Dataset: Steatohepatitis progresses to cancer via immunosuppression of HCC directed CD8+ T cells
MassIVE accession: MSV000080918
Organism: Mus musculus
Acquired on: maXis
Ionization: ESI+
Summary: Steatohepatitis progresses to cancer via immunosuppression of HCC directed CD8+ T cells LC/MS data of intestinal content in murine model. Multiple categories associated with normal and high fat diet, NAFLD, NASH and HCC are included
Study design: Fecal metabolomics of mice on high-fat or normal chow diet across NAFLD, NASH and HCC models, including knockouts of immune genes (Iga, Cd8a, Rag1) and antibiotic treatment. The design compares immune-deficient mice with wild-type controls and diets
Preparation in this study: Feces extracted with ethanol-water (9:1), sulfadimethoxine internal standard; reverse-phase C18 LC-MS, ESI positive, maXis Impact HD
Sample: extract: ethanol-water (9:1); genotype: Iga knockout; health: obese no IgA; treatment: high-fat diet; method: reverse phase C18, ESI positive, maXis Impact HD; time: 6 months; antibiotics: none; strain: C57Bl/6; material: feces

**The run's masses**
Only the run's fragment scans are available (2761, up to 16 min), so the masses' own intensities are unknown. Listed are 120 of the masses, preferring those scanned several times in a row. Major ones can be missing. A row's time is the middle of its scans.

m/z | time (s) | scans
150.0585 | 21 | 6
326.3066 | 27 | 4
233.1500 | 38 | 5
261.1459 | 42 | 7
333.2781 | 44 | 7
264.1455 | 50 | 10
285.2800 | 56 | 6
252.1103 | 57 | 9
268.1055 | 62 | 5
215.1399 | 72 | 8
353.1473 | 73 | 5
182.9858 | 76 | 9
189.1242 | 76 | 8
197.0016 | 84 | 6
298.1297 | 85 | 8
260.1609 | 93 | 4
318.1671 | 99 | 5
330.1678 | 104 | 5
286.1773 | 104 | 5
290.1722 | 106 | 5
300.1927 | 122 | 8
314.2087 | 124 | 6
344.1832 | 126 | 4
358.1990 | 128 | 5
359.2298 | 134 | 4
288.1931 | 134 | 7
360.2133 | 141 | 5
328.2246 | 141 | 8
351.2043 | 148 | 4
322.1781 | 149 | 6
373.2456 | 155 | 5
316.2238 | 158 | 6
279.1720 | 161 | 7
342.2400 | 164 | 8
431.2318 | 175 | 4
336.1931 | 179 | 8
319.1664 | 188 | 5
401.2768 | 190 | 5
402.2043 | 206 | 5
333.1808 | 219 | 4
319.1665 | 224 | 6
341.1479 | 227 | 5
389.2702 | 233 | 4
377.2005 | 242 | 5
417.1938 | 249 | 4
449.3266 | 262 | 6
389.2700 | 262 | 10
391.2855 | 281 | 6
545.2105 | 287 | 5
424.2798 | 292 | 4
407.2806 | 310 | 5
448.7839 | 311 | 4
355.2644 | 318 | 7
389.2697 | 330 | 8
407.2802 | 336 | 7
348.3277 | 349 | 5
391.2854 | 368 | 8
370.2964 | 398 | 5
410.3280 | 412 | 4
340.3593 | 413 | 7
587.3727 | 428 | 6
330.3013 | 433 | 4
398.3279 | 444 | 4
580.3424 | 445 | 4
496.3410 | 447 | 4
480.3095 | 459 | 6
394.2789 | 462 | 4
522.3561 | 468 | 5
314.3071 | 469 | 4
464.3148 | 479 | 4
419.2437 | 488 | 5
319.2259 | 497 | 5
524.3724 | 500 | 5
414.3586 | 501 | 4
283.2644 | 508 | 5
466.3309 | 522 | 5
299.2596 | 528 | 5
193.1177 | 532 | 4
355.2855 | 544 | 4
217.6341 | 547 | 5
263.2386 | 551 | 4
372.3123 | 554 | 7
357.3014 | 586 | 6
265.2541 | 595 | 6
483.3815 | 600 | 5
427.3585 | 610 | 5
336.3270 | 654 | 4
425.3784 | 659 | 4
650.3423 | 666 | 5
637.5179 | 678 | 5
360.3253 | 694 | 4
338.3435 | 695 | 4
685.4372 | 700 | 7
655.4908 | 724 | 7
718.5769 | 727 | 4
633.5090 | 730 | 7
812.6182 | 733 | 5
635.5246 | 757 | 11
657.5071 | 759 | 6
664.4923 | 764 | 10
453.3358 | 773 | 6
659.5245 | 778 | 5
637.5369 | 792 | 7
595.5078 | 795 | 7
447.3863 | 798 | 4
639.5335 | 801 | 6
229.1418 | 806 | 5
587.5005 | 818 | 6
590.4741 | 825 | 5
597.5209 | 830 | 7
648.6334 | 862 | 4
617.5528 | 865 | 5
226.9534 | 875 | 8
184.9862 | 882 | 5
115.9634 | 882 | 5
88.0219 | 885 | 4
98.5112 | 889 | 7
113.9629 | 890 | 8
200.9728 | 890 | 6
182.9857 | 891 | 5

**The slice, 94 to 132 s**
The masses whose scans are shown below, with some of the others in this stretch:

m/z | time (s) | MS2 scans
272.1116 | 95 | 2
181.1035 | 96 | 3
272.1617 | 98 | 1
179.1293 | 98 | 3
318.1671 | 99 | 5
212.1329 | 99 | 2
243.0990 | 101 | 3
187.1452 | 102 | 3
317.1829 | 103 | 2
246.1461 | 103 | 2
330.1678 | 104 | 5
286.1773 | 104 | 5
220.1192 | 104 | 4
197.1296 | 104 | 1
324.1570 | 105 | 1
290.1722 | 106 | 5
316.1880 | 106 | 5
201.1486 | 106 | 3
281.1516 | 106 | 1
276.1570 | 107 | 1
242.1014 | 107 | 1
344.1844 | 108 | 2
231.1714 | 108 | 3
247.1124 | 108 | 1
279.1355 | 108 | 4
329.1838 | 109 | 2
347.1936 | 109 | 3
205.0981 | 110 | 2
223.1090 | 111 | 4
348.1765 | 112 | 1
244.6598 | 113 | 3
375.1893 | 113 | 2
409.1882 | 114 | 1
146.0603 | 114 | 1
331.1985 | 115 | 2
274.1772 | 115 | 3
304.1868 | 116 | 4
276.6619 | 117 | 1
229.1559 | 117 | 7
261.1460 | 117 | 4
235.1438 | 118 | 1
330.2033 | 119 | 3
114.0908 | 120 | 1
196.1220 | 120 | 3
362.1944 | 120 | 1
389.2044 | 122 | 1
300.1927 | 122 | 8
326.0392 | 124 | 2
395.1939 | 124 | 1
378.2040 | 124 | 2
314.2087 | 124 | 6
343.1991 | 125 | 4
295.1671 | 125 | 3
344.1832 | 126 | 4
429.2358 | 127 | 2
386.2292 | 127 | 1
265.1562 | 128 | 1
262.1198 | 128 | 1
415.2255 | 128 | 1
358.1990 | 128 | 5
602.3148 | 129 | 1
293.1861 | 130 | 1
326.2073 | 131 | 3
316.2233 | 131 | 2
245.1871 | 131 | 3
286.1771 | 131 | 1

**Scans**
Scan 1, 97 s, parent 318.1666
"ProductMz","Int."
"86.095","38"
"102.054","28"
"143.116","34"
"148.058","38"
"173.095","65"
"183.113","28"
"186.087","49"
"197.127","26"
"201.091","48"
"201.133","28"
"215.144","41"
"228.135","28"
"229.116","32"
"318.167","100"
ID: Composition C13H24N3O6+; not identified further. A better scan would help confirm this.

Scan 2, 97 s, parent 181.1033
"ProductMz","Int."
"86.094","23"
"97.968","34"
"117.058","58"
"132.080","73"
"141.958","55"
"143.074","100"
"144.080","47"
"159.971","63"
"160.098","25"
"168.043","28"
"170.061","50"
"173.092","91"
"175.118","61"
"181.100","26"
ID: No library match. Formula: undetermined.

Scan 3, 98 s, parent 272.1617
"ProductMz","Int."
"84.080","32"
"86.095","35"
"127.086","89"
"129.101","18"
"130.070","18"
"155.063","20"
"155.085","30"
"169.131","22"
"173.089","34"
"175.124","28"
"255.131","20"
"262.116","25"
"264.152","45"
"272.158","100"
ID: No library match. Formula: undetermined. Fragments with one fitting formula: 84.080 C5H10N+.

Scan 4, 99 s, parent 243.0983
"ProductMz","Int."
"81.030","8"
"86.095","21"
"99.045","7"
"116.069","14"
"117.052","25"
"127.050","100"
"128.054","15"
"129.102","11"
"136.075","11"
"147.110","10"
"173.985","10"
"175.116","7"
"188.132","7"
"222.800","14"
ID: C10H15N2O5+; most likely C10H14N2O5 as [M+H]+. No structure assigned. (p = 0.83).
Ranked candidates for C10H14N2O5 [M+H]+:
Thymidine, Cc1cn(C2CC(O)C(CO)O2)c(=O)[nH]c1=O (0.26)
not listed (0.74)
Peaks:
136.075 = C8H10NO+
129.102 = C6H13N2O+
127.050 = C5H7N2O2+
99.045 = C5H7O2+

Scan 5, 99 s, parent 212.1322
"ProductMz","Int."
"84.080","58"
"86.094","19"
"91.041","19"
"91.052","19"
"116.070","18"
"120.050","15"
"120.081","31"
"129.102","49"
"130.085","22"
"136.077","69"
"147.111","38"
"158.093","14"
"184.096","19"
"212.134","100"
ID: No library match. Formula: undetermined.

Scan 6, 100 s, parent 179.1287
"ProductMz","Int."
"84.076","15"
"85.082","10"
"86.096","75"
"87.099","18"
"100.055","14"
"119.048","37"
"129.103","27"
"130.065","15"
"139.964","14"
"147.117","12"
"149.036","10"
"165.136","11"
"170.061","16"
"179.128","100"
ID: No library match. Formula: undetermined. Fragments with one fitting formula: 147.117 C11H15+, 86.096 C5H12N+.

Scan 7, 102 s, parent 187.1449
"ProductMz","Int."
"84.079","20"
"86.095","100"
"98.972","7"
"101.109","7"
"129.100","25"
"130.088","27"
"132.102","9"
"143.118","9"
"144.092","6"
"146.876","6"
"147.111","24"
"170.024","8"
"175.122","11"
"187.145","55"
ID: Composition C9H19N2O2+; not identified further. A better scan would help confirm this.

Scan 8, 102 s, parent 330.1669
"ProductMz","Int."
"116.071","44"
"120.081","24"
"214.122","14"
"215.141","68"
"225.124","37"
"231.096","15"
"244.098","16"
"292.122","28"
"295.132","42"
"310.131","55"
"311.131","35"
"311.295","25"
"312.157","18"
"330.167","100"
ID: Tentative composition C17H25NNaO4+. A better scan would help confirm this. (p = 0.76).
Peaks:
330.167 = C17H25NNaO4+ (precursor)
312.157 = C17H23NNaO3+ loss of H2O
225.124 = C14H18NaO+
215.141 = C13H20NaO+
120.081 = C8H10N+
116.071 = C5H10NO2+

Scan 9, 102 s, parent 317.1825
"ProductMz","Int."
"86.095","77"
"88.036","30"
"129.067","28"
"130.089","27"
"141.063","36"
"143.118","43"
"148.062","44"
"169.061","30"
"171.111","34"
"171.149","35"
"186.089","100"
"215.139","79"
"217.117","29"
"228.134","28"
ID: Tentative composition C13H25N4O5+. (p = 0.59).
Ranked candidates for C13H24N4O5 [M+H]+:
Gln-Gly-Ile, CCC(C)C(NC(=O)CNC(=O)C(N)CCC(N)=O)C(=O)O (0.08)
Gln-Gly-Leu, CC(C)CC(NC(=O)CNC(=O)C(N)CCC(N)=O)C(=O)O (0.06)
Gly-Leu-Gln, CC(C)CC(NC(=O)CN)C(=O)NC(CCC(N)=O)C(=O)O (0.05)
Gly-Gln-Leu, CC(C)CC(NC(=O)C(CCC(N)=O)NC(=O)CN)C(=O)O (0.04)
not listed (0.77)
Peaks:
228.134 = C10H18N3O3+ loss of C3H7NO2
217.117 = C9H17N2O4+
215.139 = C10H19N2O3+
171.149 = C9H19N2O+
169.061 = C7H9N2O3+
143.118 = C7H15N2O+

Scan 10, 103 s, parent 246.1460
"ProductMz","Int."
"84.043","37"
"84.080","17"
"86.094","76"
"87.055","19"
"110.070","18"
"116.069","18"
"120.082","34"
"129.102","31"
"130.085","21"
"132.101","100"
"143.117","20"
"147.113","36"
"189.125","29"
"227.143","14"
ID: C10H20N3O4+; most likely C10H19N3O4 as [M+H]+. No structure assigned. (p = 0.85). Likely class: Carboxylic acids and derivatives. A better scan would help confirm this.
Ranked candidates for C10H19N3O4 [M+H]+:
Gly-Gly-Ile, CCC(C)C(NC(=O)CNC(=O)CN)C(=O)O (0.26)
Gly-Gly-Leu, CC(C)CC(NC(=O)CNC(=O)CN)C(=O)O (0.09)
not listed (0.65)
Peaks:
189.125 = C8H17N2O3+ loss of C2H3NO
147.113 = C6H15N2O2+ loss of C4H5NO2
132.101 = C6H14NO2+
129.102 = C6H13N2O+
120.082 = C8H10N+
87.055 = C3H7N2O+

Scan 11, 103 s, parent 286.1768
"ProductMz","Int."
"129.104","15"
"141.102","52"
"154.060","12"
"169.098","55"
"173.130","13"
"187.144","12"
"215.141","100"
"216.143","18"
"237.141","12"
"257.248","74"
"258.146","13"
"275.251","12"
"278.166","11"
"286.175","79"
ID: C13H24N3O4+; most likely C13H23N3O4 as [M+H]+. No structure assigned. A better scan would help confirm this. (p = 0.75).
Ranked candidates for C13H23N3O4 [M+H]+:
CC(C)CC(N)C(=O)NCC(=O)N1CCCC1C(=O)O (0.16)
Ile-Gly-Pro, CCC(C)C(N)C(=O)NCC(=O)N1CCCC1C(=O)O (0.10)
Gly-Leu-Pro, CC(C)CC(NC(=O)CN)C(=O)N1CCCC1C(=O)O (0.03)
not listed (0.71)
Peaks:
286.175 = C13H24N3O4+ (precursor)
258.146 = C11H20N3O4+ loss of C2H4
215.141 = C13H17N3+•
187.144 = C9H19N2O2+ loss of C4H5NO2
169.098 = C8H13N2O2+
141.102 = C7H13N2O+

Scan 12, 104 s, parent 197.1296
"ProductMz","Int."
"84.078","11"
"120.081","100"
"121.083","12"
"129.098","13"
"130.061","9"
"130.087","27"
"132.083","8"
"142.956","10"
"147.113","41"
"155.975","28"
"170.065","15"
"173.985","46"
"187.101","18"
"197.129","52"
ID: C10H17N2O2+; most likely C10H16N2O2 as [M+H]+. No structure assigned. A better scan would help confirm this. (p = 0.80).
Peaks:
197.129 = C10H17N2O2+ (precursor)
147.113 = C6H15N2O2+ loss of C4H2
130.087 = C6H12NO2+ loss of C4H5N
120.081 = C8H10N+ loss of C2H7NO2

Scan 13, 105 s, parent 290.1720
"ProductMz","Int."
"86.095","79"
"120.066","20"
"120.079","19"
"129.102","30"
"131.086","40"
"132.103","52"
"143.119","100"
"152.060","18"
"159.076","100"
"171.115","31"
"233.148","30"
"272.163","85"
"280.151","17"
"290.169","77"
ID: Composition C12H24N3O5+; not identified further. A better scan would help confirm this.

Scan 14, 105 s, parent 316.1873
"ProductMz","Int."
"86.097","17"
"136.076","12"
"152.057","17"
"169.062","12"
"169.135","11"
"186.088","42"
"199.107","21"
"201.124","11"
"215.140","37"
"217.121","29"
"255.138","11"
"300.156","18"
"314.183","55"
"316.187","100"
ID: C14H26N3O5+; most likely C14H25N3O5 as [M+H]+. No structure assigned. A better scan would help confirm this. (p = 0.82).
Ranked candidates for C14H25N3O5 [M+H]+:
Ser-Leu-Pro, CC(C)CC(NC(=O)C(N)CO)C(=O)N1CCCC1C(=O)O (0.05)
Ser-Ile-Pro, CCC(C)C(NC(=O)C(N)CO)C(=O)N1CCCC1C(=O)O (0.05)
Leu-Ser-Pro, CC(C)CC(N)C(=O)NC(CO)C(=O)N1CCCC1C(=O)O (0.04)
Thr-Val-Pro, CC(C)C(NC(=O)C(N)C(C)O)C(=O)N1CCCC1C(=O)O (0.03)
not listed (0.83)
Peaks:
300.156 = C13H22N3O5+ loss of CH4
217.121 = C12H15N3O+•
215.140 = C10H19N2O3+
201.124 = C9H17N2O3+
199.107 = C9H15N2O3+
186.088 = C7H12N3O3+
169.135 = C9H17N2O+
169.062 = C7H9N2O3+
152.057 = C7H8N2O2+•
136.076 = C8H10NO+
86.097 = C5H12N+

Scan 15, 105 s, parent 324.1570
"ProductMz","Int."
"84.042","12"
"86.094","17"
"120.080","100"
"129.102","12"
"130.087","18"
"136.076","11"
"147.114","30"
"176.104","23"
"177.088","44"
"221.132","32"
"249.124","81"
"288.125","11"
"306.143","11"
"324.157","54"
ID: Tentatively Phe-Thr-Gly, CC(O)C(NC(=O)C(N)Cc1ccccc1)C(=O)NCC(=O)O or a related isomer (C15H21N3O5, [M+H]+). (p = 0.50).
Peaks:
324.157 = C15H22N3O5+ (precursor)
306.143 = C15H20N3O4+ loss of H2O
249.124 = C13H17N2O3+ loss of C2H5NO2
176.104 = C6H14N3O3+
147.114 = C6H15N2O2+
136.076 = C8H10NO+
130.087 = C6H12NO2+
129.102 = C6H13N2O+
120.080 = C8H10N+

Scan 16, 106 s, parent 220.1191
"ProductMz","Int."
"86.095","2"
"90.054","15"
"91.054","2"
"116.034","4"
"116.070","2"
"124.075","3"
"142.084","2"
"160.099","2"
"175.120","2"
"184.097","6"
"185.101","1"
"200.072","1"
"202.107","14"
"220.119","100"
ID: [M+H]+ of C9H17NO5, probably pantothenic acid, CC(C)(CO)C(O)C(=O)NCCC(=O)O. (p = 0.89). Likely class: Organooxygen compounds.
Ranked candidates for C9H17NO5 [M+H]+:
pantothenic acid, CC(C)(CO)C(O)C(=O)NCCC(=O)O (0.89)
not listed (0.11)
Peaks:
220.119 = C9H18NO5+ (precursor)
202.107 = C9H16NO4+ loss of H2O
184.097 = C9H14NO3+ loss of 2 H2O
124.075 = C7H10NO+
116.070 = C5H10NO2+
116.034 = C4H6NO3+ (*C(=O)NCCC(=O)O)
86.095 = C5H12N+

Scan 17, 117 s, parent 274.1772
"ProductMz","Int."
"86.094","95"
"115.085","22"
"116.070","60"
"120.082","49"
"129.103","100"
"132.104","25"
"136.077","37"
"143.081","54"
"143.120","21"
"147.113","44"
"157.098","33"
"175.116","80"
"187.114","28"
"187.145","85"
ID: Tentative composition C12H24N3O4+.

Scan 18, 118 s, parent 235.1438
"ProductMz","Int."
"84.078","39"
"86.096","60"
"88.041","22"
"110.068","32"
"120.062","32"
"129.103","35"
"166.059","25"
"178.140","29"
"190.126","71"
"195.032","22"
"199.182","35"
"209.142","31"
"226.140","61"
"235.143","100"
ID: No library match. Formula: undetermined. Fragments with one fitting formula: 129.103 C6H13N2O+, 86.096 C5H12N+.

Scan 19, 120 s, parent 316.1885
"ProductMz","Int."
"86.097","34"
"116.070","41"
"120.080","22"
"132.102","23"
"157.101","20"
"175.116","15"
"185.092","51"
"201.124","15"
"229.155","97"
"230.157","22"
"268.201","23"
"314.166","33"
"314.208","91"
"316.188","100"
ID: Composition C14H26N3O5+; not identified further. A better scan would help confirm this. (p = 0.91).
Ranked candidates for C14H25N3O5 [M+H]+:
Thr-Val-Pro, CC(C)C(NC(=O)C(N)C(C)O)C(=O)N1CCCC1C(=O)O (0.16)
Ser-Leu-Pro, CC(C)CC(NC(=O)C(N)CO)C(=O)N1CCCC1C(=O)O (0.10)
Leu-Ser-Pro, CC(C)CC(N)C(=O)NC(CO)C(=O)N1CCCC1C(=O)O (0.09)
Ser-Ile-Pro, CCC(C)C(NC(=O)C(N)CO)C(=O)N1CCCC1C(=O)O (0.08)
Ile-Ser-Pro, CCC(C)C(N)C(=O)NC(CO)C(=O)N1CCCC1C(=O)O (0.03)
not listed (0.54)
Peaks:
316.188 = C14H26N3O5+ (precursor)
229.155 = C11H21N2O3+ loss of C3H5NO2
201.124 = C9H17N2O3+
185.092 = C8H13N2O3+
157.101 = C12H13+
132.102 = C6H14NO2+
120.080 = C8H10N+
116.070 = C5H10NO2+
86.097 = C5H12N+

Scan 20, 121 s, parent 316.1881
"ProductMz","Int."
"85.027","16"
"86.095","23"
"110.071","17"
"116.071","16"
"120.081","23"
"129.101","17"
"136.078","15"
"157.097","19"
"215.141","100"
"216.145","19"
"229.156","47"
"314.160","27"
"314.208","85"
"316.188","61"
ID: C14H26N3O5+; most likely C14H25N3O5 as [M+H]+. No structure assigned. A better scan would help confirm this. (p = 0.76).
Ranked candidates for C14H25N3O5 [M+H]+:
Thr-Val-Pro, CC(C)C(NC(=O)C(N)C(C)O)C(=O)N1CCCC1C(=O)O (0.19)
Ser-Leu-Pro, CC(C)CC(NC(=O)C(N)CO)C(=O)N1CCCC1C(=O)O (0.09)
Ser-Ile-Pro, CCC(C)C(NC(=O)C(N)CO)C(=O)N1CCCC1C(=O)O (0.07)
Leu-Ser-Pro, CC(C)CC(N)C(=O)NC(CO)C(=O)N1CCCC1C(=O)O (0.06)
not listed (0.59)
Peaks:
316.188 = C14H26N3O5+ (precursor)
229.156 = C11H21N2O3+ loss of C3H5NO2
215.141 = C13H17N3+•
157.097 = C7H13N2O2+
120.081 = C8H10N+
116.071 = C5H10NO2+
110.071 = C5H8N3+

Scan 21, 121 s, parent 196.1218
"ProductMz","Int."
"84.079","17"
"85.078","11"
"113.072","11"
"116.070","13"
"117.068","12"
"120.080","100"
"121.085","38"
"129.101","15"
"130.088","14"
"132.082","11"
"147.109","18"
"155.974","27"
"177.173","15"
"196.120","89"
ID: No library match. Formula: undetermined. Fragments with one fitting formula: 113.072 C5H9N2O+.

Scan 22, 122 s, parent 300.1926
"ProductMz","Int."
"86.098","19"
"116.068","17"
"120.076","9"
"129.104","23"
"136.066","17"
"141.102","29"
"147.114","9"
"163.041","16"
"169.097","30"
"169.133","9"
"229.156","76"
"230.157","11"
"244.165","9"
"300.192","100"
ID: C14H26N3O4+; most likely C14H25N3O4 as [M+H]+. No structure assigned. A better scan would help confirm this. (p = 0.75).
Ranked candidates for C14H25N3O4 [M+H]+:
Ala-Pro-Ile, CCC(C)C(NC(=O)C1CCCN1C(=O)C(C)N)C(=O)O (0.25)
Ala-Pro-Leu, CC(C)CC(NC(=O)C1CCCN1C(=O)C(C)N)C(=O)O (0.11)
Pro-Ala-Ile, CCC(C)C(NC(=O)C(C)NC(=O)C1CCCN1)C(=O)O (0.05)
not listed (0.59)
Peaks:
300.192 = C14H26N3O4+ (precursor)
244.165 = C11H22N3O3+ loss of C3H4O
229.156 = C11H21N2O3+ loss of C3H5NO
169.133 = C9H17N2O+
169.097 = C8H13N2O2+
141.102 = C7H13N2O+
120.076 = C3H10N3O2+

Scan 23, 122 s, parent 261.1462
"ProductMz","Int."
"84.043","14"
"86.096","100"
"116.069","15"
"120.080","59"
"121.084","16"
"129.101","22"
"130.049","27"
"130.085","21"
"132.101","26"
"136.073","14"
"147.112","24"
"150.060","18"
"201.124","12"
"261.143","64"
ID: Tentatively gamma-Glutamylleucine, CC(C)CC(NC(=O)CCC(N)C(=O)O)C(=O)O or a related isomer (C11H20N2O5, [M+H]+). (p = 0.54). Likely class: Carboxylic acids and derivatives. A better scan would help confirm this.
Ranked candidates for C11H20N2O5 [M+H]+:
gamma-Glutamylleucine, CC(C)CC(NC(=O)CCC(N)C(=O)O)C(=O)O (0.39)
gamma-Glu-Ile, CCC(C)C(NC(=O)CCC(N)C(=O)O)C(=O)O (0.19)
2-[[(4S)-4-amino-4-carboxybutanoyl]amino]hexanoic acid, CCCCC(NC(=O)CCC(N)C(=O)O)C(=O)O (0.03)
Glu-Leu, CC(C)CC(NC(=O)C(N)CCC(=O)O)C(=O)O (0.03)
not listed (0.36)
Peaks:
261.143 = C11H21N2O5+ (precursor)
201.124 = C9H17N2O3+ loss of C2H4O2
147.112 = C6H15N2O2+
132.101 = C6H14NO2+
130.085 = C6H12NO2+
130.049 = C5H8NO3+
120.080 = C8H10N+
86.096 = C5H12N+

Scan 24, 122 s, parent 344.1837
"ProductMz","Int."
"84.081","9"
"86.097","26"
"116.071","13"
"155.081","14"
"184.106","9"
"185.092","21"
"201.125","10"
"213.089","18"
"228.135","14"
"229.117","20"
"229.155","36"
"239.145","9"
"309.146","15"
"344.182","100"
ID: Tentative composition C15H26N3O6+. A better scan would help confirm this. (p = 0.74).
Peaks:
344.182 = C15H26N3O6+ (precursor)
309.146 = C15H21N2O5+ loss of H2O + NH3
229.155 = C11H21N2O3+
228.135 = C10H18N3O3+
213.089 = C12H11N3O+•
201.125 = C12H15N3+•
185.092 = C8H13N2O3+
155.081 = C7H11N2O2+
116.071 = C5H10NO2+
86.097 = C5H12N+
84.081 = C5H10N+

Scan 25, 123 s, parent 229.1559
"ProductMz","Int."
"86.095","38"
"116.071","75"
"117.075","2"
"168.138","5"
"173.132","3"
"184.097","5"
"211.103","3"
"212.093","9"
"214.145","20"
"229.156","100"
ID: C11H21N2O3+; most likely C11H20N2O3 as [M+H]+. No structure assigned. (p = 0.93). Likely class: Carboxylic acids and derivatives. A better scan would help confirm this.
Ranked candidates for C11H20N2O3 [M+H]+:
H-Ile-Pro-OH, CCC(C)C(N)C(=O)N1CCCC1C(=O)O (0.08)
Leucylproline, CC(C)CC(N)C(=O)N1CCCC1C(=O)O (0.06)
1-[(2S)-2-aminohexanoyl]pyrrolidine-2-carboxylic acid, CCCCC(N)C(=O)N1CCCC1C(=O)O (0.03)
not listed (0.83)
Peaks:
229.156 = C11H21N2O3+ (precursor)
184.097 = C9H14NO3+ loss of C2H7N
168.138 = C10H18NO+ loss of CH3NO2
116.071 = C5H10NO2+

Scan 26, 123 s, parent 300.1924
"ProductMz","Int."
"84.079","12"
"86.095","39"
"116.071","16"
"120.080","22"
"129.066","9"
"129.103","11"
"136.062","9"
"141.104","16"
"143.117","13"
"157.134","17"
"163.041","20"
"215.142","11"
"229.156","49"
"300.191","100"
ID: Composition C14H26N3O4+; not identified further. A better scan would help confirm this.

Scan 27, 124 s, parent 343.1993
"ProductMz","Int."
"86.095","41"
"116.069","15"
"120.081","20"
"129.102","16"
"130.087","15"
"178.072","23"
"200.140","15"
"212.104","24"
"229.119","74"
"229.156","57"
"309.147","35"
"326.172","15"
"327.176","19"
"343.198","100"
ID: Tentative composition C15H27N4O5+. A better scan would help confirm this. (p = 0.67).
Ranked candidates for C15H26N4O5 [M+H]+:
Asn-Pro-Ile, CCC(C)C(NC(=O)C1CCCN1C(=O)C(N)CC(N)=O)C(=O)O (0.13)
Asn-Pro-Leu, CC(C)CC(NC(=O)C1CCCN1C(=O)C(N)CC(N)=O)C(=O)O (0.03)
not listed (0.84)
Peaks:
343.198 = C15H27N4O5+ (precursor)
326.172 = C15H24N3O5+ loss of NH3
229.156 = C11H21N2O3+
229.119 = C10H17N2O4+
200.140 = C9H18N3O2+
178.072 = C6H12NO5+
130.087 = C6H12NO2+
129.102 = C6H13N2O+
120.081 = C8H10N+

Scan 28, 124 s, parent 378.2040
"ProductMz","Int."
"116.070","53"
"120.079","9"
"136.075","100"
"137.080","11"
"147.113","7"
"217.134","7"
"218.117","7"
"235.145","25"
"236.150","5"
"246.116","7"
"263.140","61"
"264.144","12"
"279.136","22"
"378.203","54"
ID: Tentatively Val-Tyr-Pro, CC(C)C(N)C(=O)NC(Cc1ccc(O)cc1)C(=O)N1CCCC1C(=O)O or a related isomer (C19H27N3O5, [M+H]+). (p = 0.52). Likely class: Carboxylic acids and derivatives.
Ranked candidates for C19H27N3O5 [M+H]+:
Val-Tyr-Pro, CC(C)C(N)C(=O)NC(Cc1ccc(O)cc1)C(=O)N1CCCC1C(=O)O (0.13)
NCCCCC(=O)NC(Cc1ccc(O)cc1)C(=O)N1CCCC1C(=O)O (in silico) (0.11)
Tyr-Val-Pro, CC(C)C(NC(=O)C(N)Cc1ccc(O)cc1)C(=O)N1CCCC1C(=O)O (0.07)
not listed (0.69)
Peaks:
378.203 = C19H28N3O5+ (precursor)
279.136 = C14H19N2O4+ loss of C5H9NO
263.140 = C14H19N2O3+
235.145 = C13H19N2O2+
218.117 = C13H16NO2+
217.134 = C13H17N2O+
147.113 = C6H15N2O2+
136.075 = C8H10NO+
116.070 = C5H10NO2+

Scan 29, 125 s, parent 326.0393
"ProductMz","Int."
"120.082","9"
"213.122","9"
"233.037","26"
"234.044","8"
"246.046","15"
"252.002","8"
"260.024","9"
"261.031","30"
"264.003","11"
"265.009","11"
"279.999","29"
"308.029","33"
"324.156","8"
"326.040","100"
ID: [M+H]+ of C11H11N5O3S2, probably Urothion, CSc1c(C(O)CO)sc2nc3nc(N)[nH]c(=O)c3nc12. (p = 0.75).
Ranked candidates for C11H11N5O3S2 [M+H]+:
Urothion, CSc1c(C(O)CO)sc2nc3nc(N)[nH]c(=O)c3nc12 (0.75)
not listed (0.25)
Peaks:
326.040 = C11H12N5O3S2+ (precursor)
308.029 = C11H10N5O2S2+ loss of H2O
261.031 = C10H7N5O2S+•
260.024 = C10H6N5O2S+
252.002 = C8H6N5OS2+ loss of C3H6O2
246.046 = C10H8N5OS+ loss of CH4O2S
234.044 = C9H8N5OS+ loss of C2H4O2S
120.082 = C8H10N+

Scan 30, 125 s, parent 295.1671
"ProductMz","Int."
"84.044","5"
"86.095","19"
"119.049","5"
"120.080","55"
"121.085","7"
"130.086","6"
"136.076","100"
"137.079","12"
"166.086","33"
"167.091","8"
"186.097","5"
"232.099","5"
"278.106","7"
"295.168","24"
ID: C15H23N2O4+; most likely C15H22N2O4 as [M+H]+. No structure assigned. (p = 0.96). Likely class: Carboxylic acids and derivatives.
Ranked candidates for C15H22N2O4 [M+H]+:
H-Tyr-Ile-OH, CCC(C)C(NC(=O)C(N)Cc1ccc(O)cc1)C(=O)O (0.14)
H-Tyr-Leu-OH, CC(C)CC(NC(=O)C(N)Cc1ccc(O)cc1)C(=O)O (0.13)
not listed (0.73)
Peaks:
295.168 = C15H23N2O4+ (precursor)
166.086 = C9H12NO2+
136.076 = C8H10NO+
130.086 = C6H12NO2+
120.080 = C8H10N+
119.049 = C8H7O+
84.044 = C4H6NO+

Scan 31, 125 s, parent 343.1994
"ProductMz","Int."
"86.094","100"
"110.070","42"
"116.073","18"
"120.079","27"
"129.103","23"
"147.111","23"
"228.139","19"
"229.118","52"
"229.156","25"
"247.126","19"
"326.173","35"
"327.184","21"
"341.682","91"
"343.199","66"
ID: Tentative composition C15H27N4O5+. A better scan would help confirm this.

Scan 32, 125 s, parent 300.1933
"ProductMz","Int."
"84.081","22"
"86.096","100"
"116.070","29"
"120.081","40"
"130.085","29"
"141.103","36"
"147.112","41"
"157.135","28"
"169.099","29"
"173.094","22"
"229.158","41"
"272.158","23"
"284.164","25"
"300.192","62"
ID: C14H26N3O4+; most likely C14H25N3O4 as [M+H]+. No structure assigned. A better scan would help confirm this. (p = 0.76).
Ranked candidates for C14H25N3O4 [M+H]+:
Ala-Pro-Ile, CCC(C)C(NC(=O)C1CCCN1C(=O)C(C)N)C(=O)O (0.25)
Ala-Pro-Leu, CC(C)CC(NC(=O)C1CCCN1C(=O)C(C)N)C(=O)O (0.07)
not listed (0.68)
Peaks:
300.192 = C14H26N3O4+ (precursor)
229.158 = C14H19N3+•
141.103 = C7H13N2O+
130.085 = C6H12NO2+
120.081 = C8H10N+
116.070 = C5H10NO2+
86.096 = C5H12N+
84.081 = C5H10N+

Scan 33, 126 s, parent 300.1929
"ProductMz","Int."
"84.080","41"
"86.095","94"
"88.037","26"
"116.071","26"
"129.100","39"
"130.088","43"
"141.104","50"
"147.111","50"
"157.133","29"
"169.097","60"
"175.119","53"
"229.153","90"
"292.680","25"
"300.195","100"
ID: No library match. Formula: undetermined. Fragments with one fitting formula: 116.071 C5H10NO2+, 84.080 C5H10N+.

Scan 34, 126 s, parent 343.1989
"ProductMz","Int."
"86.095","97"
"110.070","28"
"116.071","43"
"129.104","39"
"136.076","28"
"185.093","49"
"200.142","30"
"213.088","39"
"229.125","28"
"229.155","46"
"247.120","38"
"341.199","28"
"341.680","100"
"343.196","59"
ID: Tentative composition C15H27N4O5+. A better scan would help confirm this. (p = 0.76).
Ranked candidates for C15H26N4O5 [M+H]+:
Asn-Pro-Ile, CCC(C)C(NC(=O)C1CCCN1C(=O)C(N)CC(N)=O)C(=O)O (0.10)
not listed (0.90)
Peaks:
343.196 = C15H27N4O5+ (precursor)
247.120 = C12H15N4O2+
229.155 = C11H21N2O3+
213.088 = C9H13N2O4+
200.142 = C14H18N+
185.093 = C8H13N2O3+
136.076 = C8H10NO+
116.071 = C5H10NO2+
110.070 = C5H8N3+

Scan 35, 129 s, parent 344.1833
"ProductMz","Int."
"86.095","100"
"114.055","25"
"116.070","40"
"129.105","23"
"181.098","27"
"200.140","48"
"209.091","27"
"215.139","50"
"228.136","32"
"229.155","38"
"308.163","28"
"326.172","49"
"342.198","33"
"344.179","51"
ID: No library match. Formula: undetermined. Neutral losses: H2O to 326.172, 2 H2O to 308.163, C5H7NO3 to 215.139. Fragments with one fitting formula: 116.070 C5H10NO2+, 114.055 C5H8NO2+.

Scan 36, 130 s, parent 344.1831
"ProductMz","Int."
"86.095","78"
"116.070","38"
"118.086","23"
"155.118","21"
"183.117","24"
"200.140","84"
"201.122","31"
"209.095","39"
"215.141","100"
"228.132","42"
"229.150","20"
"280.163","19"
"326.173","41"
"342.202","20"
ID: Tentative composition C15H26N3O6+. A better scan would help confirm this. (p = 0.79).
Peaks:
326.173 = C15H24N3O5+ loss of H2O
215.141 = C13H17N3+•
209.095 = C13H11N3+•
183.117 = C14H15+
155.118 = C8H15N2O+
118.086 = C5H12NO2+
116.070 = C5H10NO2+

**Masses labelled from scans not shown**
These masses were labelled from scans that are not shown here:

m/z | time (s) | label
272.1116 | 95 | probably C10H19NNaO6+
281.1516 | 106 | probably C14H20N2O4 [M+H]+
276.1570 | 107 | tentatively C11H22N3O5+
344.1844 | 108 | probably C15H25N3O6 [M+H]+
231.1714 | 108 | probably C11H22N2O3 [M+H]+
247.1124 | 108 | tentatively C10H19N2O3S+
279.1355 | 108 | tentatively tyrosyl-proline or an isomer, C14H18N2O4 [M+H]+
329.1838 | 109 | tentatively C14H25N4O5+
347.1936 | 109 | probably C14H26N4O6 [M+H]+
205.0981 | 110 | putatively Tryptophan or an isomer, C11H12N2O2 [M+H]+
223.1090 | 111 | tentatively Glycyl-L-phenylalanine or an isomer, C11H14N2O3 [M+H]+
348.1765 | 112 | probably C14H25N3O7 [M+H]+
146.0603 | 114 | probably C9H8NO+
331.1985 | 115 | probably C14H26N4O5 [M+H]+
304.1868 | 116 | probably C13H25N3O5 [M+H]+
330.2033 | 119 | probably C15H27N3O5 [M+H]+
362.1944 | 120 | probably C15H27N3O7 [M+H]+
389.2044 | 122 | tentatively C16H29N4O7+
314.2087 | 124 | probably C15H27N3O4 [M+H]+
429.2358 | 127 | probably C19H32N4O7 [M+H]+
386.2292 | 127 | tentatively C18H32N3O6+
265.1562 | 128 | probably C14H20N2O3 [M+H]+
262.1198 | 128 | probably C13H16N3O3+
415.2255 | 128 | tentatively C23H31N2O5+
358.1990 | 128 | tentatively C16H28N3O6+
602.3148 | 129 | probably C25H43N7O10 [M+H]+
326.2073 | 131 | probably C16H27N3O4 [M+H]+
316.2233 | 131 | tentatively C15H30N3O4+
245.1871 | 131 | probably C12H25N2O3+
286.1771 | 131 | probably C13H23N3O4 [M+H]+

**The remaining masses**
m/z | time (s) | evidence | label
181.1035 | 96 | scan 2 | no label
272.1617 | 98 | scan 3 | no label
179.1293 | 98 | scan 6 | no label
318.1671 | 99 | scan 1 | probably C13H24N3O6+
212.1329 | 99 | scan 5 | no label
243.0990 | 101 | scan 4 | probably C10H14N2O5 [M+H]+
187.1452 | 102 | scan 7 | probably C9H19N2O2+
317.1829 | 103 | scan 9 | tentatively C13H25N4O5+
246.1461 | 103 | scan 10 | probably C10H19N3O4 [M+H]+
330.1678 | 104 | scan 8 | tentatively C17H25NNaO4+
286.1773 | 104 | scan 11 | probably C13H23N3O4 [M+H]+
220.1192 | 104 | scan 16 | likely pantothenic acid, C9H17NO5 [M+H]+
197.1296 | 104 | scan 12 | probably C10H16N2O2 [M+H]+
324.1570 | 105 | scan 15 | tentatively Phe-Thr-Gly or an isomer, C15H21N3O5 [M+H]+
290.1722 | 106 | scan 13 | probably C12H24N3O5+
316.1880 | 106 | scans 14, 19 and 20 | probably C14H25N3O5 [M+H]+
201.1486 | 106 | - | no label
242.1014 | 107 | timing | probably [M+Na]+ of the molecule that gives 220.1192 (likely pantothenic acid)
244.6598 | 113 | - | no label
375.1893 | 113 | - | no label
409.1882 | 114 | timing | probably [2M+H]+ of the molecule that gives 205.0981 (putatively Tryptophan or an isomer)
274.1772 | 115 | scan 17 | tentatively C12H24N3O4+
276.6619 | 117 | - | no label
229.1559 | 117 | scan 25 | probably C11H20N2O3 [M+H]+
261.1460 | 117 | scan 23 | tentatively gamma-Glutamylleucine or an isomer, C11H20N2O5 [M+H]+
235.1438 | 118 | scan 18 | no label
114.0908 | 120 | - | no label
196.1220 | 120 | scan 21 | no label
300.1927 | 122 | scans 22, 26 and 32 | probably C14H25N3O4 [M+H]+
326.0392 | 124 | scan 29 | likely Urothion, C11H11N5O3S2 [M+H]+
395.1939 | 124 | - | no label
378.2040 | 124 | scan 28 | tentatively Val-Tyr-Pro or an isomer, C19H27N3O5 [M+H]+
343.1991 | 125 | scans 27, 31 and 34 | tentatively C15H27N4O5+
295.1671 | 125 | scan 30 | probably C15H22N2O4 [M+H]+
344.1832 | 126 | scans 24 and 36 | tentatively C15H26N3O6+
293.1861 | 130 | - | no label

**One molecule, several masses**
- At 104 s, 2 masses probably come from one molecule, likely pantothenic acid (C9H17NO5): 220.1192 [M+H]+ and 242.1014 [M+Na]+.
- At 110 s, 2 masses probably come from one molecule, putatively Tryptophan or an isomer (C11H12N2O2): 205.0981 [M+H]+ and 409.1882 [2M+H]+.